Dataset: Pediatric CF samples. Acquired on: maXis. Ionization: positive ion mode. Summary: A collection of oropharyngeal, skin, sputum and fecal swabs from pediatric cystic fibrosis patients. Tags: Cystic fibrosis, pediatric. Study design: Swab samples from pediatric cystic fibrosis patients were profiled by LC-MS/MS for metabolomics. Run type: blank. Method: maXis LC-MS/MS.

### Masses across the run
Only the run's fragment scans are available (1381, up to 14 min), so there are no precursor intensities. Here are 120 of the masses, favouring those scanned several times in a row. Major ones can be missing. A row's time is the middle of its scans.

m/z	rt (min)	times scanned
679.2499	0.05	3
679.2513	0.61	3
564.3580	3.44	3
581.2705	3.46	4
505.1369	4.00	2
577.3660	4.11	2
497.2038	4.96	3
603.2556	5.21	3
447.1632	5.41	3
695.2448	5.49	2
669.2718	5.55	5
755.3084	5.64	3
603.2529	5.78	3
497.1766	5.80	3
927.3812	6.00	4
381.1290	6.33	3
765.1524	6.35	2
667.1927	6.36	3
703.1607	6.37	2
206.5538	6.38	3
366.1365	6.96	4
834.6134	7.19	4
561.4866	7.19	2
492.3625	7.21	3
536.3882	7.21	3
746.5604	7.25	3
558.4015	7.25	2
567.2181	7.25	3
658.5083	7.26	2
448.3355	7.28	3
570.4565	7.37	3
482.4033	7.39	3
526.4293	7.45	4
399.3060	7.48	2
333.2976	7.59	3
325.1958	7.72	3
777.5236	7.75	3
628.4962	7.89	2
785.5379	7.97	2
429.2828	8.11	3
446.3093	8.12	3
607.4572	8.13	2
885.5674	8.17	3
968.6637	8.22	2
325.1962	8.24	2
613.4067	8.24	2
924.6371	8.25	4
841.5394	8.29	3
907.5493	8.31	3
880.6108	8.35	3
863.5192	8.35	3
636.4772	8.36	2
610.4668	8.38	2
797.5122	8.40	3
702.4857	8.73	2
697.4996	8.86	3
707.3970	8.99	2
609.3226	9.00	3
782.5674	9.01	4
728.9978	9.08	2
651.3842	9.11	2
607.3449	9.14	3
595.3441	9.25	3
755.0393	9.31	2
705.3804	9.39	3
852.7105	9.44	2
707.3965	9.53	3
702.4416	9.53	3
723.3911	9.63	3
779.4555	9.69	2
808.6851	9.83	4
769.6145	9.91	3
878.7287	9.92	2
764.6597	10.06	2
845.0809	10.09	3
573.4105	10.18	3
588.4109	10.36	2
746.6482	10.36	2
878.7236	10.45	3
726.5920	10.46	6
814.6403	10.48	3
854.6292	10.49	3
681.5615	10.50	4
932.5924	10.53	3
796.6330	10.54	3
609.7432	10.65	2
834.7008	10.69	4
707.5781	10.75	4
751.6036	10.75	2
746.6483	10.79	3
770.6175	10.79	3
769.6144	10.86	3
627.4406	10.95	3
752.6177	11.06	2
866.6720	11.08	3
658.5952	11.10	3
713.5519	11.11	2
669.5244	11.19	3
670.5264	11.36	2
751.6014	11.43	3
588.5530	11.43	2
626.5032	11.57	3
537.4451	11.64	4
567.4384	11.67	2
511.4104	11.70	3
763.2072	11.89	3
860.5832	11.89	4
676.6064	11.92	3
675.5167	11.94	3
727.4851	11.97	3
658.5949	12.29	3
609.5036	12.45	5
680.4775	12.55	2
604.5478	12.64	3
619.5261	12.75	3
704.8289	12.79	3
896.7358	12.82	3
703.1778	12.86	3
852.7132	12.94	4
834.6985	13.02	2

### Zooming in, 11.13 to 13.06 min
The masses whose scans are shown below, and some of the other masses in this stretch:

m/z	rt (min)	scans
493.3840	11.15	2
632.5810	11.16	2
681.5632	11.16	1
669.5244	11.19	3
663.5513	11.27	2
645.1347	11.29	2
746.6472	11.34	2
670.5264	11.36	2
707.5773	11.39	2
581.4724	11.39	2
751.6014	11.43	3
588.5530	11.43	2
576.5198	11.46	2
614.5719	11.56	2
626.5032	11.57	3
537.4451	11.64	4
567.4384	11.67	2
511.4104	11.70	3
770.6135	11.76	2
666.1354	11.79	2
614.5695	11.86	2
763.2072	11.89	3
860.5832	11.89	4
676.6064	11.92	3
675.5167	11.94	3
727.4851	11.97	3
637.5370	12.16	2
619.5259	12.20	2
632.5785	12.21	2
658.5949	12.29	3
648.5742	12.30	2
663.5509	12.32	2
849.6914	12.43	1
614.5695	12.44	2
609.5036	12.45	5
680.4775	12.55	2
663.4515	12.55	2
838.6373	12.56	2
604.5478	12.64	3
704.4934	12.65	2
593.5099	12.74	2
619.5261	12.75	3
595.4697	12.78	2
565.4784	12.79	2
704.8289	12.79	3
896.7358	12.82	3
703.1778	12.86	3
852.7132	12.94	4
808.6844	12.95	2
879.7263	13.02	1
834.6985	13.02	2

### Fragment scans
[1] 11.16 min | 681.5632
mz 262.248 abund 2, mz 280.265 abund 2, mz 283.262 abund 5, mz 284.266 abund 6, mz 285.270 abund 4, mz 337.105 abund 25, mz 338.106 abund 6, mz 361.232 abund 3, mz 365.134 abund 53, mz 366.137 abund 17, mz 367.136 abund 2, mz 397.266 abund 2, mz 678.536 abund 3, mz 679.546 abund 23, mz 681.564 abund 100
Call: Best ion formula, uncertain: C41H77O7+. Another ion of the same compound would help confirm this.

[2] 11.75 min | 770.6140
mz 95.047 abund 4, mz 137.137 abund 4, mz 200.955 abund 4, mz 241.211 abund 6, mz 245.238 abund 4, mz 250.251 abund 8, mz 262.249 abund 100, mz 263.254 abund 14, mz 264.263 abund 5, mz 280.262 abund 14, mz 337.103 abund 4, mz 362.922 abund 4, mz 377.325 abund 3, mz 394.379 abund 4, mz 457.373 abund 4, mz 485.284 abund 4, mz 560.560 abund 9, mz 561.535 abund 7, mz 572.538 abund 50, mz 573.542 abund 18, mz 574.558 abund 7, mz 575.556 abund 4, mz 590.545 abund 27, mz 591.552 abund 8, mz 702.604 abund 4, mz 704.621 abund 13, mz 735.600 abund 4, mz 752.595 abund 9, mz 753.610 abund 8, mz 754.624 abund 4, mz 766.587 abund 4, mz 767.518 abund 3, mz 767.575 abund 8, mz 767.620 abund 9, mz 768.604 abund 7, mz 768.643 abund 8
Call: Composition C44H84NO9+; not identified further. A better scan would help confirm this.

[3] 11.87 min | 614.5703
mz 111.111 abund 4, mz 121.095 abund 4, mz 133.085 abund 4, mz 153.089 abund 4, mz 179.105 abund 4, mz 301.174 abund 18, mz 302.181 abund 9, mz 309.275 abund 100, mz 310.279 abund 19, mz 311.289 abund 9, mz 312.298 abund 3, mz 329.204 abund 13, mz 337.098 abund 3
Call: Best ion formula, uncertain: C37H76NO5+. A better scan would help confirm this. Some main peaks are unassigned, so the spectrum may be mixed.

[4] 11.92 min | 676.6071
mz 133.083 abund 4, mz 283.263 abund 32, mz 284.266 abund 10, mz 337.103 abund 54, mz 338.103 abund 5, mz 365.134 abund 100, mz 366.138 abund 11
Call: Best ion formula, uncertain: C39H82NO7+.

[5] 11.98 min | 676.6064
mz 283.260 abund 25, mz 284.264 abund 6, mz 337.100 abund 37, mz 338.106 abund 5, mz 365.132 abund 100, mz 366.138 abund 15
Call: Best ion formula, uncertain: C39H82NO7+.

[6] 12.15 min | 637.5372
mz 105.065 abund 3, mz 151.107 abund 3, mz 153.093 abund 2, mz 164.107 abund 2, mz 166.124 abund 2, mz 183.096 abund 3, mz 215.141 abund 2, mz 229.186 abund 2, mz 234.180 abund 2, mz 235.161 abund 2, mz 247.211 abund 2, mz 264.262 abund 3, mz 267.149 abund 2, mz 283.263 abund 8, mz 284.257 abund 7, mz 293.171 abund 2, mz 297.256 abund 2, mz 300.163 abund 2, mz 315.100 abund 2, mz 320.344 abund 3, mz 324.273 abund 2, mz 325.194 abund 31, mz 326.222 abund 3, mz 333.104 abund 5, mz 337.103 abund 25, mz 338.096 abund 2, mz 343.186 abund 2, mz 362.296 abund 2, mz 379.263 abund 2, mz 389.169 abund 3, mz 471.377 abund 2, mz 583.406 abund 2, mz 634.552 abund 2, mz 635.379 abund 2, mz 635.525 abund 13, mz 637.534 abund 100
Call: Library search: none. No formula scored well. Low-mass fragments fit 164.107 C10H14NO+, 151.107 C5H15N2O3+, 105.065 C3H9N2O2+.

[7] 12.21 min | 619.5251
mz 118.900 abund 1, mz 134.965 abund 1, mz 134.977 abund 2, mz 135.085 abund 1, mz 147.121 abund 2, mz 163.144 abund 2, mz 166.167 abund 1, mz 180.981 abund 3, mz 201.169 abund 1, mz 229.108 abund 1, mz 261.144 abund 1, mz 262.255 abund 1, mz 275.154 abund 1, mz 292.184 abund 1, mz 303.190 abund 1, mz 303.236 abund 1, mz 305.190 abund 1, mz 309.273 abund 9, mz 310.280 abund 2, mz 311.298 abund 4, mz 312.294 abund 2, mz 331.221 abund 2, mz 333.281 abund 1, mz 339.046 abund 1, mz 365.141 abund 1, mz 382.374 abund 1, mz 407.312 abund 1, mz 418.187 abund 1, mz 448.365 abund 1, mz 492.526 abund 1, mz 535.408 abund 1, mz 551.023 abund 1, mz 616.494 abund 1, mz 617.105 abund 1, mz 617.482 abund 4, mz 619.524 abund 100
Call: Best ion formula, uncertain: C37H72NaO5+. Another ion of the same compound would help confirm this.

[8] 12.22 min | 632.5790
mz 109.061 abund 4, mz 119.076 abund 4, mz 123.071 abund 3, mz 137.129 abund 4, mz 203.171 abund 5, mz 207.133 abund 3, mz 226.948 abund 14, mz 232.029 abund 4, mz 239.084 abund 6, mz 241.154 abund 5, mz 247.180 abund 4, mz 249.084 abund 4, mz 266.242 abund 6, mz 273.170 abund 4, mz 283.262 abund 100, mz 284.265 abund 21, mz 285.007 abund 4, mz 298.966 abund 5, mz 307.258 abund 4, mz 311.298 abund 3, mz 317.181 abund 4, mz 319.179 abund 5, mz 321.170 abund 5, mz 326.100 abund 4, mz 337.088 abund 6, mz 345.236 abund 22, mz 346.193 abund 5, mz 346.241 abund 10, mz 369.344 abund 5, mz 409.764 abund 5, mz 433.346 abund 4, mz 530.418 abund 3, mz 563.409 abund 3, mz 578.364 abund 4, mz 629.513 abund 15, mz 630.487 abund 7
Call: [M+NH4]+ of C37H74O6; a weak lead is CCCCCCCCCCCCCCCC(=O)OCCOCCOCCOCCOCCCCCCCCCCCCC or something close to it. A better scan would help confirm this.
Annotated peaks:
  273.170: C14H25O5+
  283.262: C18H35O2+
Possible structures for C37H74O6 [M+NH4]+ (probability):
  0.36 CCCCCCCCCCCCCCCC(=O)OCCOCCOCCOCCOCCCCCCCCCCCCC
  0.64 none of these

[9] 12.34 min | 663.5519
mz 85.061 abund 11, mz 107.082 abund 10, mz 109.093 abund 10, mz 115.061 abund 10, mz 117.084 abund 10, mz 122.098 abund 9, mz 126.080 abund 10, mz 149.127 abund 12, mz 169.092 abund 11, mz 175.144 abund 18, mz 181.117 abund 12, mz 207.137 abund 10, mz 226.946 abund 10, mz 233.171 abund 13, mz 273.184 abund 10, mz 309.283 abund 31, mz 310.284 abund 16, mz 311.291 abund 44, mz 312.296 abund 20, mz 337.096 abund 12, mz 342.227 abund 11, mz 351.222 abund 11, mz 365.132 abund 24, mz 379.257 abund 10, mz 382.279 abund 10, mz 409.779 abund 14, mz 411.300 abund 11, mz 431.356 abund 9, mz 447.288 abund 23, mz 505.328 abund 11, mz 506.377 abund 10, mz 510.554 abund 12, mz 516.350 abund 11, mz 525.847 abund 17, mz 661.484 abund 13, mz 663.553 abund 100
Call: Best ion formula, uncertain: C41H75O6+. A better scan would help confirm this. Some main peaks are unassigned, so the spectrum may be mixed.

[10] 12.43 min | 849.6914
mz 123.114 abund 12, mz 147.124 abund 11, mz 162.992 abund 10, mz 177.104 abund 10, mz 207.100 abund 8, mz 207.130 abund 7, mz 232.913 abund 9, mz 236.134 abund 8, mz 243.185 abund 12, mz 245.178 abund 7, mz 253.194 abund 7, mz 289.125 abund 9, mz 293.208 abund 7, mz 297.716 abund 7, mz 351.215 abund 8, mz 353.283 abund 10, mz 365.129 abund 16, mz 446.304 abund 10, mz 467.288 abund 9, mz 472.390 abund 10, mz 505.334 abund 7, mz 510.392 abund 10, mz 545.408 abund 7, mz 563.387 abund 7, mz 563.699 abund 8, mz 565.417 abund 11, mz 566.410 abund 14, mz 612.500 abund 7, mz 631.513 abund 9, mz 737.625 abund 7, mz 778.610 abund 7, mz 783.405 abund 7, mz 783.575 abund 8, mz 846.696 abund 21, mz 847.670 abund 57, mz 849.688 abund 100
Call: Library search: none. No formula scored well. Low-mass fragments fit 147.124 C5H15N4O+.

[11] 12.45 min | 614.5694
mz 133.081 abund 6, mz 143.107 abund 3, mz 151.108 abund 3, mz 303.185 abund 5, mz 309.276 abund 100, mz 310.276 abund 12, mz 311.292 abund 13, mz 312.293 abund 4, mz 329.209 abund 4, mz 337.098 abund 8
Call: Best ion formula, uncertain: C37H76NO5+. A better scan would help confirm this.

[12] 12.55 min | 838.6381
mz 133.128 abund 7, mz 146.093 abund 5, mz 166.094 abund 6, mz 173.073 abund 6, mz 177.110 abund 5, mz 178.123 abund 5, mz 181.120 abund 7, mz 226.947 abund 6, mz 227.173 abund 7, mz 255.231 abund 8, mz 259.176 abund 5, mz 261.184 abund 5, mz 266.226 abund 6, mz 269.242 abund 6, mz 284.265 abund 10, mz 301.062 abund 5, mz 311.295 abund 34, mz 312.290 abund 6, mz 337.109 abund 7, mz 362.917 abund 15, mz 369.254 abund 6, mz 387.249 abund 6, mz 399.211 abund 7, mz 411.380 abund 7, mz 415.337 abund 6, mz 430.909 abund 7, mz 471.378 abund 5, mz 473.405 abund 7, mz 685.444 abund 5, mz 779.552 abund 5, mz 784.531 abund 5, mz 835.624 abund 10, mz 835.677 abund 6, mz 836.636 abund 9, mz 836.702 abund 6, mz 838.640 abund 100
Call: Best ion formula, uncertain: C46H89NNaO10+. Another ion of the same compound would help confirm this.

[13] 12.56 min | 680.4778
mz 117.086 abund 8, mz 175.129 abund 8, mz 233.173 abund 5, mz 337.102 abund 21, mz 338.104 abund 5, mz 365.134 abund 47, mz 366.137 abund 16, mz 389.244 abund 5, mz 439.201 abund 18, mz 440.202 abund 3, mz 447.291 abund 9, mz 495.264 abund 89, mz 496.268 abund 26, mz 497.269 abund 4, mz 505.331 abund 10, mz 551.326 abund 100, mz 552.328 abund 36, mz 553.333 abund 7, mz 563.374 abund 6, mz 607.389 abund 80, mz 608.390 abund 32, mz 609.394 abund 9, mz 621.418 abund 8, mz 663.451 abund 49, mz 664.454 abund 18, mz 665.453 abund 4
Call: Likely Tris(2,4-di-tert-butylphenyl)phosphate, CC(C)(C)c1ccc(OP(=O)(Oc2ccc(C(C)(C)C)cc2C(C)(C)C)Oc2ccc(C(C)(C)C)cc2C(C)(C)C)c(C(C)(C)C)c1 (C42H63O4P, [M+NH4]+). Likely class: Organic phosphoric acids and derivatives.
Annotated peaks:
  439.201: C26H32O4P+
  495.264: C30H40O4P+
  551.326: C34H48O4P+
  607.389: C38H56O4P+
  663.451: C42H64O4P+
Possible structures for C42H63O4P [M+NH4]+ (probability):
  0.78 Tris(2,4-di-tert-butylphenyl)phosphate, CC(C)(C)c1ccc(OP(=O)(Oc2ccc(C(C)(C)C)cc2C(C)(C)C)Oc2ccc(C(C)(C)C)cc2C(C)(C)C)c(C(C)(C)C)c1
  0.22 none of these

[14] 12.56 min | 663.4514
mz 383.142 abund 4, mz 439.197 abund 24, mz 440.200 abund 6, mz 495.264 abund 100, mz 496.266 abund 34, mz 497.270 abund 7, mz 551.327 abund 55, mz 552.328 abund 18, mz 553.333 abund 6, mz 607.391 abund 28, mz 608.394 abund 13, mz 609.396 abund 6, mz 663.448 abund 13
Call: Comes out with scan 13, and together they fit one molecule, C42H63O4P, as [M+NH4]+ there and [M+H]+ here. C42H63O4P, seen as [M+H]+. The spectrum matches Tris(2,4-di-tert-butylphenyl)phosphate, CC(C)(C)c1ccc(OP(=O)(Oc2ccc(C(C)(C)C)cc2C(C)(C)C)Oc2ccc(C(C)(C)C)cc2C(C)(C)C)c(C(C)(C)C)c1 (MSI level 2).
Annotated peaks:
  495.264: C30H40O4P+
  551.327: C34H48O4P+
  607.391: C38H56O4P+
  663.448: C42H64O4P+ precursor

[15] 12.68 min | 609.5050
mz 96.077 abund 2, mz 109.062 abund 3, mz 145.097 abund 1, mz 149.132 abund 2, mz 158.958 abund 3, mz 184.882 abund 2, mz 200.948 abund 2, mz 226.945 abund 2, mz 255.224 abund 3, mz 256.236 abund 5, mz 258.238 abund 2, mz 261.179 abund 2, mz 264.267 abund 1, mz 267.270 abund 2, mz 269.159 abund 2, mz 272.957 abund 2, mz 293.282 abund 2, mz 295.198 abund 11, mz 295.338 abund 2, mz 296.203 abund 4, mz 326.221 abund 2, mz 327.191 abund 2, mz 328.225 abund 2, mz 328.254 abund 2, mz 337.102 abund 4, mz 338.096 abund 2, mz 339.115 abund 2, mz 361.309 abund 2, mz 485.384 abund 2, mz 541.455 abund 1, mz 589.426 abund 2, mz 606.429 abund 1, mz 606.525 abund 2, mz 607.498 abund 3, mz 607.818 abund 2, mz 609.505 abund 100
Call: Best ion formula, uncertain: C37H69O6+. A better scan would help confirm this.

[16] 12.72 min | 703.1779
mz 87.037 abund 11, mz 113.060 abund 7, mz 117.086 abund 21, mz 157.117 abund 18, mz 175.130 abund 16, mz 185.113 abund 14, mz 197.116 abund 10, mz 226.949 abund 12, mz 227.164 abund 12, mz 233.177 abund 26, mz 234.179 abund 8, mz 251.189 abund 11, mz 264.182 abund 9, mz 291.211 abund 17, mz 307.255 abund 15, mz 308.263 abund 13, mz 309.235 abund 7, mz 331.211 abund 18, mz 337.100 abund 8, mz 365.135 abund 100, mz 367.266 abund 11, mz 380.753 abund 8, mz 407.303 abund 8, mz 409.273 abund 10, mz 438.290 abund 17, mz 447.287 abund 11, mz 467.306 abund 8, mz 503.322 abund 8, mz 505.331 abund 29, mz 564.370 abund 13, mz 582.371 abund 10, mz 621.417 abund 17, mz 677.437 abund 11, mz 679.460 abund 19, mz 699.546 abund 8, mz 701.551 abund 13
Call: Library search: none. No formula scored well.

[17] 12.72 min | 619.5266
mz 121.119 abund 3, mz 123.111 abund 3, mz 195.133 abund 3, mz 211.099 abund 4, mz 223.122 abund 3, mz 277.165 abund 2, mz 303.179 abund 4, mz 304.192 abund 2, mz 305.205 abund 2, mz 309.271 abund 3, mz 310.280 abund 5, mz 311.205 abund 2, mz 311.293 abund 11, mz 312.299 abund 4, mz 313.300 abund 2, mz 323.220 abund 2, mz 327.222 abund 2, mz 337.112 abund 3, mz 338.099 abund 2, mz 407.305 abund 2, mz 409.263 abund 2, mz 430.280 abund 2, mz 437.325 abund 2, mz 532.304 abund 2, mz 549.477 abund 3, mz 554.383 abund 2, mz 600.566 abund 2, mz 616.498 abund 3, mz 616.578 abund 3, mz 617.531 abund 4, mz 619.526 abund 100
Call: Best ion formula, uncertain: C39H71O5+. A better scan would help confirm this.

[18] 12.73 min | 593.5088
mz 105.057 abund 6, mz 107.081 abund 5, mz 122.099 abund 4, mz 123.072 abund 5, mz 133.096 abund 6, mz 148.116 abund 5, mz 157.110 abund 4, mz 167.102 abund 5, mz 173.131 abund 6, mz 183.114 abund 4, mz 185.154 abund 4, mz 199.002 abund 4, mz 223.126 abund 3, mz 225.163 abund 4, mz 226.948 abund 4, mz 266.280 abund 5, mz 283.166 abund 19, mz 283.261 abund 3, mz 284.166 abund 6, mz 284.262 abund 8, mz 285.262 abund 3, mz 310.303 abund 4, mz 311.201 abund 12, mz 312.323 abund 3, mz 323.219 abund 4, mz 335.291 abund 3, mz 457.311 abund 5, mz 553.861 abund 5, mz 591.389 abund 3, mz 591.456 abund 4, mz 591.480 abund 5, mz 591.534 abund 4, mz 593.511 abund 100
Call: Best ion formula, uncertain: C35H70NaO5+. Another ion of the same compound would help confirm this.

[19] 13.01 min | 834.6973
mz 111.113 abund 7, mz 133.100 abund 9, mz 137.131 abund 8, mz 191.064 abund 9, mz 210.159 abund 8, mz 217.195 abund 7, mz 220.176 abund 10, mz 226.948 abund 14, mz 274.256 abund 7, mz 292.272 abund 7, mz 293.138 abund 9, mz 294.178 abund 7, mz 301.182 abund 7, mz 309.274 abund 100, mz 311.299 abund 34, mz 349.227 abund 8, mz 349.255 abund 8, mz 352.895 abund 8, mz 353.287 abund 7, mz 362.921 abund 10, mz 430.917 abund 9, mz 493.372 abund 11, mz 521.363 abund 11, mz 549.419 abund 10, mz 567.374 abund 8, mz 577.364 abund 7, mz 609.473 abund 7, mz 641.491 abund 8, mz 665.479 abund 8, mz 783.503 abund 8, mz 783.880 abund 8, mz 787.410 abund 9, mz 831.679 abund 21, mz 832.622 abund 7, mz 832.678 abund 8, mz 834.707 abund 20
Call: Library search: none. No formula scored well. Low-mass fragments fit 133.100 C10H13+.

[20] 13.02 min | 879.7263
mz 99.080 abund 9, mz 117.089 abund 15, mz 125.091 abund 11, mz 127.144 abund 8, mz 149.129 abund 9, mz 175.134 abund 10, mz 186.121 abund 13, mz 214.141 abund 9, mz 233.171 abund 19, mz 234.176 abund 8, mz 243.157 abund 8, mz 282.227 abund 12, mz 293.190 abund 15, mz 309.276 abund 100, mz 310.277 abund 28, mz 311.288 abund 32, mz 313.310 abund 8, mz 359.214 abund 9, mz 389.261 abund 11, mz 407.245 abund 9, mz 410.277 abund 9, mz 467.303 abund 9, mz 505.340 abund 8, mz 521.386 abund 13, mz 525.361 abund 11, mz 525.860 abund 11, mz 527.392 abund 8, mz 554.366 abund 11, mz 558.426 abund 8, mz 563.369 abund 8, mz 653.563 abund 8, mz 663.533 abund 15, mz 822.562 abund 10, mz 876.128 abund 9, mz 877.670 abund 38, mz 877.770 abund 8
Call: Best ion formula, uncertain: C56H96NO6+. What was isolated is the M+1 isotope of that ion.

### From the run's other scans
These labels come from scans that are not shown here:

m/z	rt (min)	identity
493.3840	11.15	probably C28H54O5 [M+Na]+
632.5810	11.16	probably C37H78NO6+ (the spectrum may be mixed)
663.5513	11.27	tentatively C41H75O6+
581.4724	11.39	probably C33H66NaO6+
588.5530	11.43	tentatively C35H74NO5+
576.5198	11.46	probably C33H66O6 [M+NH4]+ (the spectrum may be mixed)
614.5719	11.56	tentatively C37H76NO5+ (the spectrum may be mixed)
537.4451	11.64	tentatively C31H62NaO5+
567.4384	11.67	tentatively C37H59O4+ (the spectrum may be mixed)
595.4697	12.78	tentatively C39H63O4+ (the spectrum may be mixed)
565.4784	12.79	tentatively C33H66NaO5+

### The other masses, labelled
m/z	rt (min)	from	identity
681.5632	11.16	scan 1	tentatively C41H77O7+
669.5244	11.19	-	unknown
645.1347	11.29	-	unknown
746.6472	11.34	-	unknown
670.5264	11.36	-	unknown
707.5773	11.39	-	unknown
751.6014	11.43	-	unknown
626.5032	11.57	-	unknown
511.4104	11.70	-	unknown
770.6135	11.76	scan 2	probably C44H84NO9+
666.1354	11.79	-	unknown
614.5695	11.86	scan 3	tentatively C37H76NO5+ (the spectrum may be mixed)
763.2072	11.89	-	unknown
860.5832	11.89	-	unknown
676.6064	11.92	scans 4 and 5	tentatively C39H82NO7+
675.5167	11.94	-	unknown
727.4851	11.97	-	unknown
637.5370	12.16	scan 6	unknown
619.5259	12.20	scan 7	tentatively C37H72NaO5+
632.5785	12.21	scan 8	tentatively CCCCCCCCCCCCCCCC(=O)OCCOCCOCCOCCOCCCCCCCCCCCCC or an isomer, C37H74O6 [M+NH4]+, usually a lab contaminant
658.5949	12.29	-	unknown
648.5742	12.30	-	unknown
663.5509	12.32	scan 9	tentatively C41H75O6+ (the spectrum may be mixed)
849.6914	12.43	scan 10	unknown
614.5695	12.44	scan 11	tentatively C37H76NO5+
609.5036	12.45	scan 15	tentatively C37H69O6+
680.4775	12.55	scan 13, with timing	probably [M+NH4]+ of the molecule that gives 663.4515 (putatively Tris(2,4-di-tert-butylphenyl)phosphate), usually a lab contaminant
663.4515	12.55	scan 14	putatively Tris(2,4-di-tert-butylphenyl)phosphate, C42H63O4P [M+H]+, usually a lab contaminant
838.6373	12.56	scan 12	tentatively C46H89NNaO10+
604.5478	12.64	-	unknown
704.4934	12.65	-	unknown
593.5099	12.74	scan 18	tentatively C35H70NaO5+
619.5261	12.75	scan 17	tentatively C39H71O5+
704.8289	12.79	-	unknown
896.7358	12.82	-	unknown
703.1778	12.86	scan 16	unknown
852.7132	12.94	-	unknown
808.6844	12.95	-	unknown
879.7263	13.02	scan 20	perhaps an isotope peak of C56H96NO6+
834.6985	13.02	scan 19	unknown

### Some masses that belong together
- At 12.55 min, 2 masses probably come from one molecule, putatively Tris(2,4-di-tert-butylphenyl)phosphate (C42H63O4P), usually a lab contaminant: 663.4515 [M+H]+ and 680.4775 [M+NH4]+.